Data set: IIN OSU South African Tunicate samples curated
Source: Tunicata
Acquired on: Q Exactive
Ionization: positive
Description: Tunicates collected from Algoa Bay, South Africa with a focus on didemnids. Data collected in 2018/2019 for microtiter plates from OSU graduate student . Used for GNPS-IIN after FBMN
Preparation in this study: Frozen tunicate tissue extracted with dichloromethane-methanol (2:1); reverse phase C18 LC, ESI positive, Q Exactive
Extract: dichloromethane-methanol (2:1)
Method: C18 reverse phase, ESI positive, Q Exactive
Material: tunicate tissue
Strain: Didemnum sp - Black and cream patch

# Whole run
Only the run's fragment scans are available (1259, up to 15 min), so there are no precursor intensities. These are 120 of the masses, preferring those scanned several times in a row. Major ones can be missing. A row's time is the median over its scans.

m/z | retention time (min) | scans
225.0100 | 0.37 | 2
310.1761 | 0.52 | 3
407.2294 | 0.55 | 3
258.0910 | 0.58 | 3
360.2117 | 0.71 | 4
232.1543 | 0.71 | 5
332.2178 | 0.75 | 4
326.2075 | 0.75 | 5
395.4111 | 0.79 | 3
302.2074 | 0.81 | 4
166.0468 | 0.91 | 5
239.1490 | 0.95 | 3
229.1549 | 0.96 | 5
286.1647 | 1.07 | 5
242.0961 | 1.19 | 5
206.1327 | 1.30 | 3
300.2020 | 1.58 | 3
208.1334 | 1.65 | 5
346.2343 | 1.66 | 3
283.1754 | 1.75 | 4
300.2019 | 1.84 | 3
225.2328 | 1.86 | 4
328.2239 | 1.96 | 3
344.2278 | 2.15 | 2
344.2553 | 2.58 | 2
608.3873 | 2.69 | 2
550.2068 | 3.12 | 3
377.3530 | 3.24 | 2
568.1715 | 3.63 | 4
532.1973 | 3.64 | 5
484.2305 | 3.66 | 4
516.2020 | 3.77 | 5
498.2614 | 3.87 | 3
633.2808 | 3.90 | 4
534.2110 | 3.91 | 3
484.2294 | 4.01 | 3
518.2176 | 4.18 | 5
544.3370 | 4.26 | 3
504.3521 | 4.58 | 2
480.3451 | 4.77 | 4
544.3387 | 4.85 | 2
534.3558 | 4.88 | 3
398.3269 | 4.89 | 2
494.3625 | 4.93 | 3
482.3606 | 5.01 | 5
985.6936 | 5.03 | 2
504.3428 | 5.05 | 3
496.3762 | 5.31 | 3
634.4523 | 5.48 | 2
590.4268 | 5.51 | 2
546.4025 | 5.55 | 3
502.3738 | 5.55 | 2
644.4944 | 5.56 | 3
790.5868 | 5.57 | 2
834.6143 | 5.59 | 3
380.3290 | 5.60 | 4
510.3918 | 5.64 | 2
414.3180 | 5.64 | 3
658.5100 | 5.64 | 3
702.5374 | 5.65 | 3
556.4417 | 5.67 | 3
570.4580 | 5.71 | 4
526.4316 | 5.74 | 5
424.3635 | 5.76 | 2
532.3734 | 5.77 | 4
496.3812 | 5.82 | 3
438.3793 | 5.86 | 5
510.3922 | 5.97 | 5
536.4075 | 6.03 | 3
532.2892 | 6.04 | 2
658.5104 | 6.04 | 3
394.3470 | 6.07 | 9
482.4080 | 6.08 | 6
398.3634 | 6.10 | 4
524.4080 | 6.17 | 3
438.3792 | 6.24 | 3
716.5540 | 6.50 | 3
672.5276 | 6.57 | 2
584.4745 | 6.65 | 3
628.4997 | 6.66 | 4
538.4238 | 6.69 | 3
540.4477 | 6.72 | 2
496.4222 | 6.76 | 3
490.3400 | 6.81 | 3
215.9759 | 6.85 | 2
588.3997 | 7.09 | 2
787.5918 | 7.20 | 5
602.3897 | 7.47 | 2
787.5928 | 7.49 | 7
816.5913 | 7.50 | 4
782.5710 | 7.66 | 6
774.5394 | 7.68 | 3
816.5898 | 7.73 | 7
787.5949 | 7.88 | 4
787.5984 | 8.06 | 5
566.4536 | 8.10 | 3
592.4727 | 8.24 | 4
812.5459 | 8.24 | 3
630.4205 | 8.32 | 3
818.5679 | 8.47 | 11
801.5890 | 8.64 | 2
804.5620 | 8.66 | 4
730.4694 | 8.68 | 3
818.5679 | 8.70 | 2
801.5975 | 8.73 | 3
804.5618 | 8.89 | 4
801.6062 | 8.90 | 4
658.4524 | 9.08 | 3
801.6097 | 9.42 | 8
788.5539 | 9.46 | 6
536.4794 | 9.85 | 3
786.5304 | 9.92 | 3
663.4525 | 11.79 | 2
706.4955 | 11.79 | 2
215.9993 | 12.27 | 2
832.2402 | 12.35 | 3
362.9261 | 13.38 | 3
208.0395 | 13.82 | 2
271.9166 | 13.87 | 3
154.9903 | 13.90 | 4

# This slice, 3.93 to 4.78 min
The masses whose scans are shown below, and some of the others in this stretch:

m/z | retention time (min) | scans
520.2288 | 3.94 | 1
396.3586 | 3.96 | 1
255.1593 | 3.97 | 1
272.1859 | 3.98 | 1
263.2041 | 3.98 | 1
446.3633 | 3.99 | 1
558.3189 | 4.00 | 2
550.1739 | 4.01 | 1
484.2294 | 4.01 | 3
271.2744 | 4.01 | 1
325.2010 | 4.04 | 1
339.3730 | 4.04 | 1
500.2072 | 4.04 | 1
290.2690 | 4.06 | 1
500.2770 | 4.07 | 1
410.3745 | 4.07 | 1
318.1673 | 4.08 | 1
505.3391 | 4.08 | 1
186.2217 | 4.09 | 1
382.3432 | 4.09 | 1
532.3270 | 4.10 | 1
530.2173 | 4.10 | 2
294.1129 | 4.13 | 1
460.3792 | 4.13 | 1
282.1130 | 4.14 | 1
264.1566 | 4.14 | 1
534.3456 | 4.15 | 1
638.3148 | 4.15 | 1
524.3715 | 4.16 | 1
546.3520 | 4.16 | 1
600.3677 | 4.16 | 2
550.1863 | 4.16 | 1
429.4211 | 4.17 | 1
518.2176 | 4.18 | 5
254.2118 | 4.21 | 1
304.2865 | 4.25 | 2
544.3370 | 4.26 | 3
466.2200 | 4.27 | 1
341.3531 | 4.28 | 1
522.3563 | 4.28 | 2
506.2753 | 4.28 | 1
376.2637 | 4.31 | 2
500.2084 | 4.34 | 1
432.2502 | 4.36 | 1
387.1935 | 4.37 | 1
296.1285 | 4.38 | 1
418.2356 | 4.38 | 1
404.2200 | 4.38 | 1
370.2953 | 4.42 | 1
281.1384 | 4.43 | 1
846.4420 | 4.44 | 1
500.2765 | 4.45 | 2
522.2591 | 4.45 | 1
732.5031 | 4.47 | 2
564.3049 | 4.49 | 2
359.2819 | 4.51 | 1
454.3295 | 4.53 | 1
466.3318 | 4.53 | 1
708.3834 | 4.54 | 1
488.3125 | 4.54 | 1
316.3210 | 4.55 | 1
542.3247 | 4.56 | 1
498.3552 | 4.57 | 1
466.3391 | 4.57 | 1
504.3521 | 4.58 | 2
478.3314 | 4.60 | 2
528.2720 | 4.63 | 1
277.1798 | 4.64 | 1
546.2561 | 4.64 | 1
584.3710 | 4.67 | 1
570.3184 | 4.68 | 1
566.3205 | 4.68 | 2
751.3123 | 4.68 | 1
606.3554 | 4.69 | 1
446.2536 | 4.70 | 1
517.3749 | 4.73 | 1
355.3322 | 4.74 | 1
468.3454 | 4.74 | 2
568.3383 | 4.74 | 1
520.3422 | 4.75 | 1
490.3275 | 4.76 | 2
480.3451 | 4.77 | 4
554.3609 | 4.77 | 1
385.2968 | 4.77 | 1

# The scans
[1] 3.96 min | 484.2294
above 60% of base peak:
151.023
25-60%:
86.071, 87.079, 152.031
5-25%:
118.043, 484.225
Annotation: Tentative formulas, best first: C22H34N3O9+ 0.48; C23H38N3O4S2+ 0.11.

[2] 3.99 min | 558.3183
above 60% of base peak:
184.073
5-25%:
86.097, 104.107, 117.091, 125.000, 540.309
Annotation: Tentatively the lipid LPC 20:5;O (C28H48NO8P, [M+H]+). (p = 0.66)

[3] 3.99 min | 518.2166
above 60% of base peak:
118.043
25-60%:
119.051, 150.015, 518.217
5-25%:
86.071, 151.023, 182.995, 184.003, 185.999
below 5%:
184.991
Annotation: Tentative formulas, best first: C22H36N3O9S+ 0.17.

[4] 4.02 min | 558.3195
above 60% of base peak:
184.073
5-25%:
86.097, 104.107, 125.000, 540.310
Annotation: Tentatively the lipid LPC 20:5;O (C28H48NO8P, [M+H]+). (p = 0.67)

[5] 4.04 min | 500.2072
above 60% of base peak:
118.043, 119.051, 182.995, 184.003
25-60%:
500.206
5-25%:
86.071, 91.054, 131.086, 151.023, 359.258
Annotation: By mass alone: 131.086 C10H11+, 91.054 C7H7+.

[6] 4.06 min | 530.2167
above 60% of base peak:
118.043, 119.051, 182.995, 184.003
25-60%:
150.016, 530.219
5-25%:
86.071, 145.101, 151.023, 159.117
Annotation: By mass alone: 159.117 C12H15+, 145.101 C11H13+.

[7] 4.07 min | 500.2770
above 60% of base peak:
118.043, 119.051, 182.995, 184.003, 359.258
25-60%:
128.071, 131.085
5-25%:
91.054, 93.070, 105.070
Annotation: LPE 20:5, C25H42NO7P, [M+H]+; lysophosphatidylethanolamine by its class-specific fragments.

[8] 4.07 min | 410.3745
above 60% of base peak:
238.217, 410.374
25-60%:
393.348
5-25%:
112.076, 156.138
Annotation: Likely formula C24H47N3O2 ([M+H]+, ion C24H48N3O2+). (p = 0.94)

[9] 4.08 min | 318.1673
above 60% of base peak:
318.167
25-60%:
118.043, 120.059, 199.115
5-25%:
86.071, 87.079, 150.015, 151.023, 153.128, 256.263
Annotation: Not annotated.

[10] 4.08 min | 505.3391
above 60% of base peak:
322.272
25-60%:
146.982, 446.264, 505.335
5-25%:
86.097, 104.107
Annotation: Losses from the precursor: C3H9N to 446.264. By mass alone: 104.107 C5H14NO+, 86.097 C5H12N+. Possible markers: 104.107 (choline), 86.097 (leucine or isoleucine immonium).

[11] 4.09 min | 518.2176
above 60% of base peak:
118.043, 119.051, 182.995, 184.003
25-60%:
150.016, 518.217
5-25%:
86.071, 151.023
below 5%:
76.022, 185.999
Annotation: Tentative formulas, best first: C22H36N3O9S+ 0.17.

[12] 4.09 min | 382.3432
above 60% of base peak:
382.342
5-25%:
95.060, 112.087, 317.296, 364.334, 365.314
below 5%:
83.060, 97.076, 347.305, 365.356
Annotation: The ion is C22H44N3O2+. (p = 0.94)

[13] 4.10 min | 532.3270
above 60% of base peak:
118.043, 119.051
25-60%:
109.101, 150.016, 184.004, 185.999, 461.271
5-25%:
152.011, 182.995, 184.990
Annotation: Best ion formula, uncertain: C30H46NO7+. (p = 0.57)

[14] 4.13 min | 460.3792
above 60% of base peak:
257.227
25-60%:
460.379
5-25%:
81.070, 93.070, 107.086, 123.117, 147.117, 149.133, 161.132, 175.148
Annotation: Best ion formula, uncertain: C29H50NO3+. (p = 0.78)

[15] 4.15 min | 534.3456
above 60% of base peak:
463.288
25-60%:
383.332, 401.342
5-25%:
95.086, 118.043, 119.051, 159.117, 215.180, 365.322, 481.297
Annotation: Assigned product ions: 481.297 C27H45O5S+, 463.288 C27H43O4S+. Likely formula C27H48O7S ([M+NH4]+, ion C27H52NO7S+). (p = 0.96). Likely class: Steroids and steroid derivatives.
Chance of each structure for C27H48O7S [M+NH4]+:
  CC(CCCC(C)C1CCC2C3C(O)CC4CC(O)CCC4(C)C3CC(O)C12C)COS(=O)(=O)O (in silico) (0.13)
  other (0.87)

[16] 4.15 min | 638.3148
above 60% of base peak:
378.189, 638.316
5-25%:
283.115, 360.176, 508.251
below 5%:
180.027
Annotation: Tentative formulas, best first: C30H49NNaO12+ 0.09.

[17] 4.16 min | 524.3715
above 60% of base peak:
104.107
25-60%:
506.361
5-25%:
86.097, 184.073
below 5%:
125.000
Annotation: The ion is C26H55NO7P+. (p = 0.99)

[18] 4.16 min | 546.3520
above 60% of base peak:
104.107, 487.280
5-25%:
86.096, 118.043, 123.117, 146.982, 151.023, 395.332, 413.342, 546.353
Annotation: Assigned ions: 487.280 C23H45NaO7P+, 104.107 C5H14NO+, 86.096 C5H12N+. Tentatively the lipid LPC 18:0 (C26H54NO7P, [M+Na]+). (p = 0.59)

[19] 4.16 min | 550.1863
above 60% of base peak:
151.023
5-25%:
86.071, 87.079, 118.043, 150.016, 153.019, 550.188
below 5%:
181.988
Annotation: Tentative formulas, best first: C25H32N3O9S+ 0.09.

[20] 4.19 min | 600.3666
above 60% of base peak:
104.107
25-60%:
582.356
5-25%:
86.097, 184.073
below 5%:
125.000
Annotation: Tentative formulas, best first: C31H55NO8P+ 0.83; C36H51NNaO5+ 0.14. The first would be C31H54NO8P as [M+H]+. Losses from the precursor: H2O to 582.356. By mass alone: 104.107 C5H14NO+, 86.097 C5H12N+. Possible markers: 104.107 (choline).

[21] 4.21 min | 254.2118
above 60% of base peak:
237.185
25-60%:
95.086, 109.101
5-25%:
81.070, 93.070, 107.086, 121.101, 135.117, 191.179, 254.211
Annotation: Peaks explained: 237.185 C15H25O2+, 121.101 C9H13+, 109.101 C8H13+, 107.086 C8H11+, 95.086 C7H11+, 81.070 C6H9+. The ion is C15H28NO2+. (p = 0.97)

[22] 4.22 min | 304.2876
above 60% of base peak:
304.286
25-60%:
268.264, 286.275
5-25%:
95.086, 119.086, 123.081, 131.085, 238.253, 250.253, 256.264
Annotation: Peaks explained: 286.275 C17H36NO2+, 268.264 C17H34NO+, 123.081 C8H11O+, 95.086 C7H11+. Best ion formula, uncertain: C17H38NO3+. (p = 0.72)

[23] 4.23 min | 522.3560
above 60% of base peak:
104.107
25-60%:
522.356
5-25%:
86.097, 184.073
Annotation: The ion is C26H53NO7P+. (p = 1.00)

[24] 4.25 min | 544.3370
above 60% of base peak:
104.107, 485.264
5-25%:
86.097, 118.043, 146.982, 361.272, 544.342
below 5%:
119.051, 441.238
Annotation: Assigned ions: 485.264 C23H43NaO7P+, 104.107 C5H14NO+, 86.097 C5H12N+. C26H52NO7P, seen as [M+Na]+: LPC 18:1.

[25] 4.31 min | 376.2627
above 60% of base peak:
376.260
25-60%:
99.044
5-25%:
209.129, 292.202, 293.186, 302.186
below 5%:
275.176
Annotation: Best ion formula, uncertain: C21H34N3O3+. (p = 0.63).
Chance of each structure for C21H33N3O3 [M+H]+:
  CC(C)(C)C(=O)Nc1cc(NC(=O)C(C)(C)C)cc(NC(=O)C(C)(C)C)c1 (0.19)
  other (0.81)

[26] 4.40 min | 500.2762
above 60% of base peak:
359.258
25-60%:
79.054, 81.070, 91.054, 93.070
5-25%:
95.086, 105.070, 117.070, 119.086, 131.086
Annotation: Level 3: LPE 20:5 | C25H42NO7P | [M+H]+. The chain is known only by its carbons and double bonds.

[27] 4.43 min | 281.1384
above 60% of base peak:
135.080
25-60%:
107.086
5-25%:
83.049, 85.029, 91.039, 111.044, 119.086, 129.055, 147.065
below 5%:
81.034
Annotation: Assigned ions: 135.080 C9H11O+, 107.086 C8H11+, 85.029 C4H5O2+, 83.049 C5H7O+. The ion is C15H21O5+. (p = 0.99).
Chance of each structure for C15H22O6 [M+H-H2O]+:
  Cc1ccc(C2OC(CO)C(O)C(C(O)CO)O2)cc1C (0.09)
  Cc1ccc(C2OCC(O)C(C(O)C(O)CO)O2)c(C)c1 (0.05)
  other (0.86)

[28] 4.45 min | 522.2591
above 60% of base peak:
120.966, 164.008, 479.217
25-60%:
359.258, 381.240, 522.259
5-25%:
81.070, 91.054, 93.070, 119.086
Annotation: Elutes with scan 26, and the two masses fit one molecule, C25H42NO7P, as [M+H]+ there and [M+Na]+ here. That would make the ion C25H42NNaO7P+.

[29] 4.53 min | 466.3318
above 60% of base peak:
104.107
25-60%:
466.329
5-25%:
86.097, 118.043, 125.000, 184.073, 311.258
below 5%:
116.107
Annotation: Assigned product ions: 184.073 C5H15NO4P+, 104.107 C5H14NO+, 86.097 C5H12N+. Tentatively the lipid LPC O-15:1 (C23H48NO6P, [M+H]+). (p = 0.66)

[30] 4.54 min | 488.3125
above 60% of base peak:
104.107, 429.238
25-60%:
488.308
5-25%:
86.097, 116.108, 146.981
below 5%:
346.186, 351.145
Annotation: Elutes with scan 29, and together they fit one molecule, C23H48NO6P, as [M+H]+ there and [M+Na]+ here. That would make the ion C23H48NNaO6P+.

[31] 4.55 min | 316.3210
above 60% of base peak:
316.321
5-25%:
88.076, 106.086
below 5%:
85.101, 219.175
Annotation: The ion is C19H42NO2+. (p = 1.00)

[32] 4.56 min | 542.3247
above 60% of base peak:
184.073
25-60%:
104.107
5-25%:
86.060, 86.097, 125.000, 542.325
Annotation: Peaks explained: 184.073 C5H15NO4P+, 104.107 C5H14NO+, 86.097 C5H12N+. Level 3: LPC 20:5 | C28H48NO7P | [M+H]+.

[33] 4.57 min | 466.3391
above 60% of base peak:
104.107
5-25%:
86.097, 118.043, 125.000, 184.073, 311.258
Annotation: By mass alone: 104.107 C5H14NO+, 86.097 C5H12N+. Possible markers: 104.107 (choline).

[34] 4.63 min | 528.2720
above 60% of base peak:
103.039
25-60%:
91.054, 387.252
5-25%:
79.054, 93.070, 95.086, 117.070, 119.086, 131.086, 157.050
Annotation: Fragment formulas: 157.050 C7H9O4+, 131.086 C10H11+, 103.039 C4H7O3+, 91.054 C7H7+. The ion is C26H43NO8P+. (p = 0.92)

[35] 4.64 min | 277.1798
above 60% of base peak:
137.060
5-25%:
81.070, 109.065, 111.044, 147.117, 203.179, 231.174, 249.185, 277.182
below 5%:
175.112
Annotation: The ion is C17H25O3+. (p = 1.00)

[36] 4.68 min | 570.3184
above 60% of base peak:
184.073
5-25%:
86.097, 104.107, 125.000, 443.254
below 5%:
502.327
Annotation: The ion is C29H49NO8P+. (p = 0.96)

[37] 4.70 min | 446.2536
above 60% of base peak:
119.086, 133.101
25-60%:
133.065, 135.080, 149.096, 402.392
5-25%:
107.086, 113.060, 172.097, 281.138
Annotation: Likely formula C25H32O6 ([M+NH4]+, ion C25H36NO6+). (p = 0.93).
Chance of each structure for C25H32O6 [M+NH4]+:
  Cc1ccc(C2OC3COC(c4ccc(C(C)C)cc4)OC3C(C(O)CO)O2)cc1C (0.18)
  Cc1ccc(C2OCC3OC(c4ccc(C(C)C)cc4)OC(C(O)CO)C3O2)cc1C (0.10)
  Cc1ccc(C2OC(C(O)CO)C3OC(c4ccc(C)c(C)c4)OC(C)C3O2)cc1C (0.05)
  other (0.67)

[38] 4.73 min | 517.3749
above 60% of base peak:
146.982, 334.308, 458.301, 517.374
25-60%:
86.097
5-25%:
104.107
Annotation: Losses from the precursor: C3H9N to 458.301. By mass alone: 104.107 C5H14NO+, 86.097 C5H12N+. Possible markers: 104.107 (choline), 86.097 (leucine or isoleucine immonium).

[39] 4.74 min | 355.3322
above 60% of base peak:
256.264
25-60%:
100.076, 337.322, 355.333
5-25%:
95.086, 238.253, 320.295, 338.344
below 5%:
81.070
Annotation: Peaks explained: 337.322 C21H41N2O+, 320.295 C21H38NO+, 256.264 C16H34NO+, 238.253 C16H32N+, 100.076 C5H10NO+, 95.086 C7H11+. Likely formula C21H42N2O2 ([M+H]+, ion C21H43N2O2+). (p = 0.72) Likely class: Carboxylic acids and derivatives.

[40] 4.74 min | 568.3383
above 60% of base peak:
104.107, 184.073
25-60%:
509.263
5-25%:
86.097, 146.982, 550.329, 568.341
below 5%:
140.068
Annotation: Best ion formula, uncertain: C28H52NNaO7P+. (p = 0.77)

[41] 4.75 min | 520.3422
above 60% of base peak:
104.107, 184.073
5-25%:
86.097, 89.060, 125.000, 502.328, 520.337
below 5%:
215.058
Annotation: Assigned ions: 184.073 C5H15NO4P+, 104.107 C5H14NO+. Level 3: LPC 18:2 | C26H50NO7P | [M+H]+.

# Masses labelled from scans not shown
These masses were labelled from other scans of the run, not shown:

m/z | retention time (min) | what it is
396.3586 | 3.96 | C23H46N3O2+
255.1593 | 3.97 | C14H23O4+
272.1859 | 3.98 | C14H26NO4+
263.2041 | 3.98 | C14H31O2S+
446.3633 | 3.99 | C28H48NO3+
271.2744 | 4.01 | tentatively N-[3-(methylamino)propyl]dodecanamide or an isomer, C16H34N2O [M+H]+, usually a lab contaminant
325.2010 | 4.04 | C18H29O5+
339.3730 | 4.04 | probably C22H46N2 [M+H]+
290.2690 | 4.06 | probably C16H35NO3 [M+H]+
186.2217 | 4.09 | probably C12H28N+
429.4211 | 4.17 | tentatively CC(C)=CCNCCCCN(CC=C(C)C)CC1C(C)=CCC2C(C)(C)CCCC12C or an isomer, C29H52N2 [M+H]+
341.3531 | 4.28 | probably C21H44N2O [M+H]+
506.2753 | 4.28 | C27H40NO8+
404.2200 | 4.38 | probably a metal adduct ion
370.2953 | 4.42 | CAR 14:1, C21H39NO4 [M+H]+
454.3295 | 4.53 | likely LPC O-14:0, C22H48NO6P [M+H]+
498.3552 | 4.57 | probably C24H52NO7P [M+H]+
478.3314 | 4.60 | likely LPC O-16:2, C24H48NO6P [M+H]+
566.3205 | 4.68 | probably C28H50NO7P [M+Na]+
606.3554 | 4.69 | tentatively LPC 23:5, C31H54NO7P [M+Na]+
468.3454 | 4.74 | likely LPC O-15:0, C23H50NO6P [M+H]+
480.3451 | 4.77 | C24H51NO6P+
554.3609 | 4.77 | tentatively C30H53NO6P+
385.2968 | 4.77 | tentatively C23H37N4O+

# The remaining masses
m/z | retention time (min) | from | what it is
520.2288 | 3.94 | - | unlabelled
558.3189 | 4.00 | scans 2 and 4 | tentatively LPC 20:5;O, C28H48NO8P [M+H]+
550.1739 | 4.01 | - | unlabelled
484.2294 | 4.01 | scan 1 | unlabelled
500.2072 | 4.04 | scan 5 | unlabelled
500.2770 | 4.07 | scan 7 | LPE 20:5, C25H42NO7P [M+H]+
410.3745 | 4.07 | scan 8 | probably C24H47N3O2 [M+H]+
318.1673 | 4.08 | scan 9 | unlabelled
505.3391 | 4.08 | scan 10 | unlabelled
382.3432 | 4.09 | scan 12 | C22H44N3O2+
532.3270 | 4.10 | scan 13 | tentatively C30H46NO7+
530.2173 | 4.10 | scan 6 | unlabelled
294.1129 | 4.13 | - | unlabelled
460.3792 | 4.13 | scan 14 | tentatively C29H50NO3+
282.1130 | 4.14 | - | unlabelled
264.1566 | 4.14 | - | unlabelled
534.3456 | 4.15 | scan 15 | probably C27H48O7S [M+NH4]+
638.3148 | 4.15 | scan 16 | unlabelled
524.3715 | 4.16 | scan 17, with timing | probably [M+H]+ of the molecule that gives 546.3520 (tentatively LPC 18:0)
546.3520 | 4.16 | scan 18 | tentatively LPC 18:0, C26H54NO7P [M+Na]+
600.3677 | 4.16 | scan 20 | unlabelled
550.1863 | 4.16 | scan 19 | unlabelled
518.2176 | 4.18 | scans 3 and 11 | unlabelled
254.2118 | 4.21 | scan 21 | C15H28NO2+
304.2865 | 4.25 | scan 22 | tentatively C17H38NO3+
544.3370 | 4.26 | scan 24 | putatively LPC 18:1, C26H52NO7P [M+Na]+
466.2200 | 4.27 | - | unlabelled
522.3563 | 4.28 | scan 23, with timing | probably [M+H]+ of the molecule that gives 544.3370 (putatively LPC 18:1)
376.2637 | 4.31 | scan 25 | tentatively C21H34N3O3+
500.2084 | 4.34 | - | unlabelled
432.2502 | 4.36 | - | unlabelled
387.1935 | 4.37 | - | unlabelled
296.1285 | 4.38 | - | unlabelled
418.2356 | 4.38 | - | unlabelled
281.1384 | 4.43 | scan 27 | C15H21O5+
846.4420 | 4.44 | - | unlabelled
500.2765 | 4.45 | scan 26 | LPE 20:5, C25H42NO7P [M+H]+
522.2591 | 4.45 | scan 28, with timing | probably [M+Na]+ of the molecule that gives 500.2765 (LPE 20:5)
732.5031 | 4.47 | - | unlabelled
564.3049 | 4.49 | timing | probably [M+Na]+ of the molecule that gives 542.3247 (LPC 20:5)
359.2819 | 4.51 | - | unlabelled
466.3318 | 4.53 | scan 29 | tentatively LPC O-15:1, C23H48NO6P [M+H]+
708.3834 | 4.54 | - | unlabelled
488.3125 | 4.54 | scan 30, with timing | probably [M+Na]+ of the molecule that gives 466.3318 (tentatively LPC O-15:1)
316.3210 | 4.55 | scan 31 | C19H42NO2+
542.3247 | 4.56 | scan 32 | LPC 20:5, C28H48NO7P [M+H]+
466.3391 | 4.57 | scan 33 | unlabelled
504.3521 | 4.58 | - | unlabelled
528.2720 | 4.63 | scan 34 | C26H43NO8P+
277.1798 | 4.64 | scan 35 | C17H25O3+
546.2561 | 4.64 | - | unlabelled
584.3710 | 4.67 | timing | probably [M+H]+ of the molecule that gives 606.3554 (tentatively LPC 23:5)
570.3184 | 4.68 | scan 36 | C29H49NO8P+
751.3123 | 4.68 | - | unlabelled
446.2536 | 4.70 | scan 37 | probably C25H32O6 [M+NH4]+
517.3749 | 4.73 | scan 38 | unlabelled
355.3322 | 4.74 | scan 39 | probably C21H42N2O2 [M+H]+
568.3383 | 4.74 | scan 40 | tentatively C28H52NNaO7P+
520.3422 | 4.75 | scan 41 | LPC 18:2, C26H50NO7P [M+H]+
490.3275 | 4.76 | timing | probably [M+Na]+ of the molecule that gives 468.3454 (likely LPC O-15:0)

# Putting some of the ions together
- At 4.16 min, 2 masses probably come from one molecule, tentatively LPC 18:0 (C26H54NO7P): 546.3520 [M+Na]+ and 524.3715 [M+H]+.
- At 4.26 min, 2 masses probably come from one molecule, putatively LPC 18:1 (C26H52NO7P): 544.3370 [M+Na]+ and 522.3563 [M+H]+.
- At 4.45 min, 2 masses probably come from one molecule, LPE 20:5 (C25H42NO7P): 500.2765 [M+H]+ and 522.2591 [M+Na]+.
- At 4.53 min, 2 masses probably come from one molecule, tentatively LPC O-15:1 (C23H48NO6P): 466.3318 [M+H]+ and 488.3125 [M+Na]+.
- At 4.56 min, 2 masses probably come from one molecule, LPC 20:5 (C28H48NO7P): 542.3247 [M+H]+ and 564.3049 [M+Na]+.
- At 4.69 min, 2 masses probably come from one molecule, tentatively LPC 23:5 (C31H54NO7P): 606.3554 [M+Na]+ and 584.3710 [M+H]+.
- At 4.74 min, 2 masses probably come from one molecule, likely LPC O-15:0 (C23H50NO6P): 468.3454 [M+H]+ and 490.3275 [M+Na]+.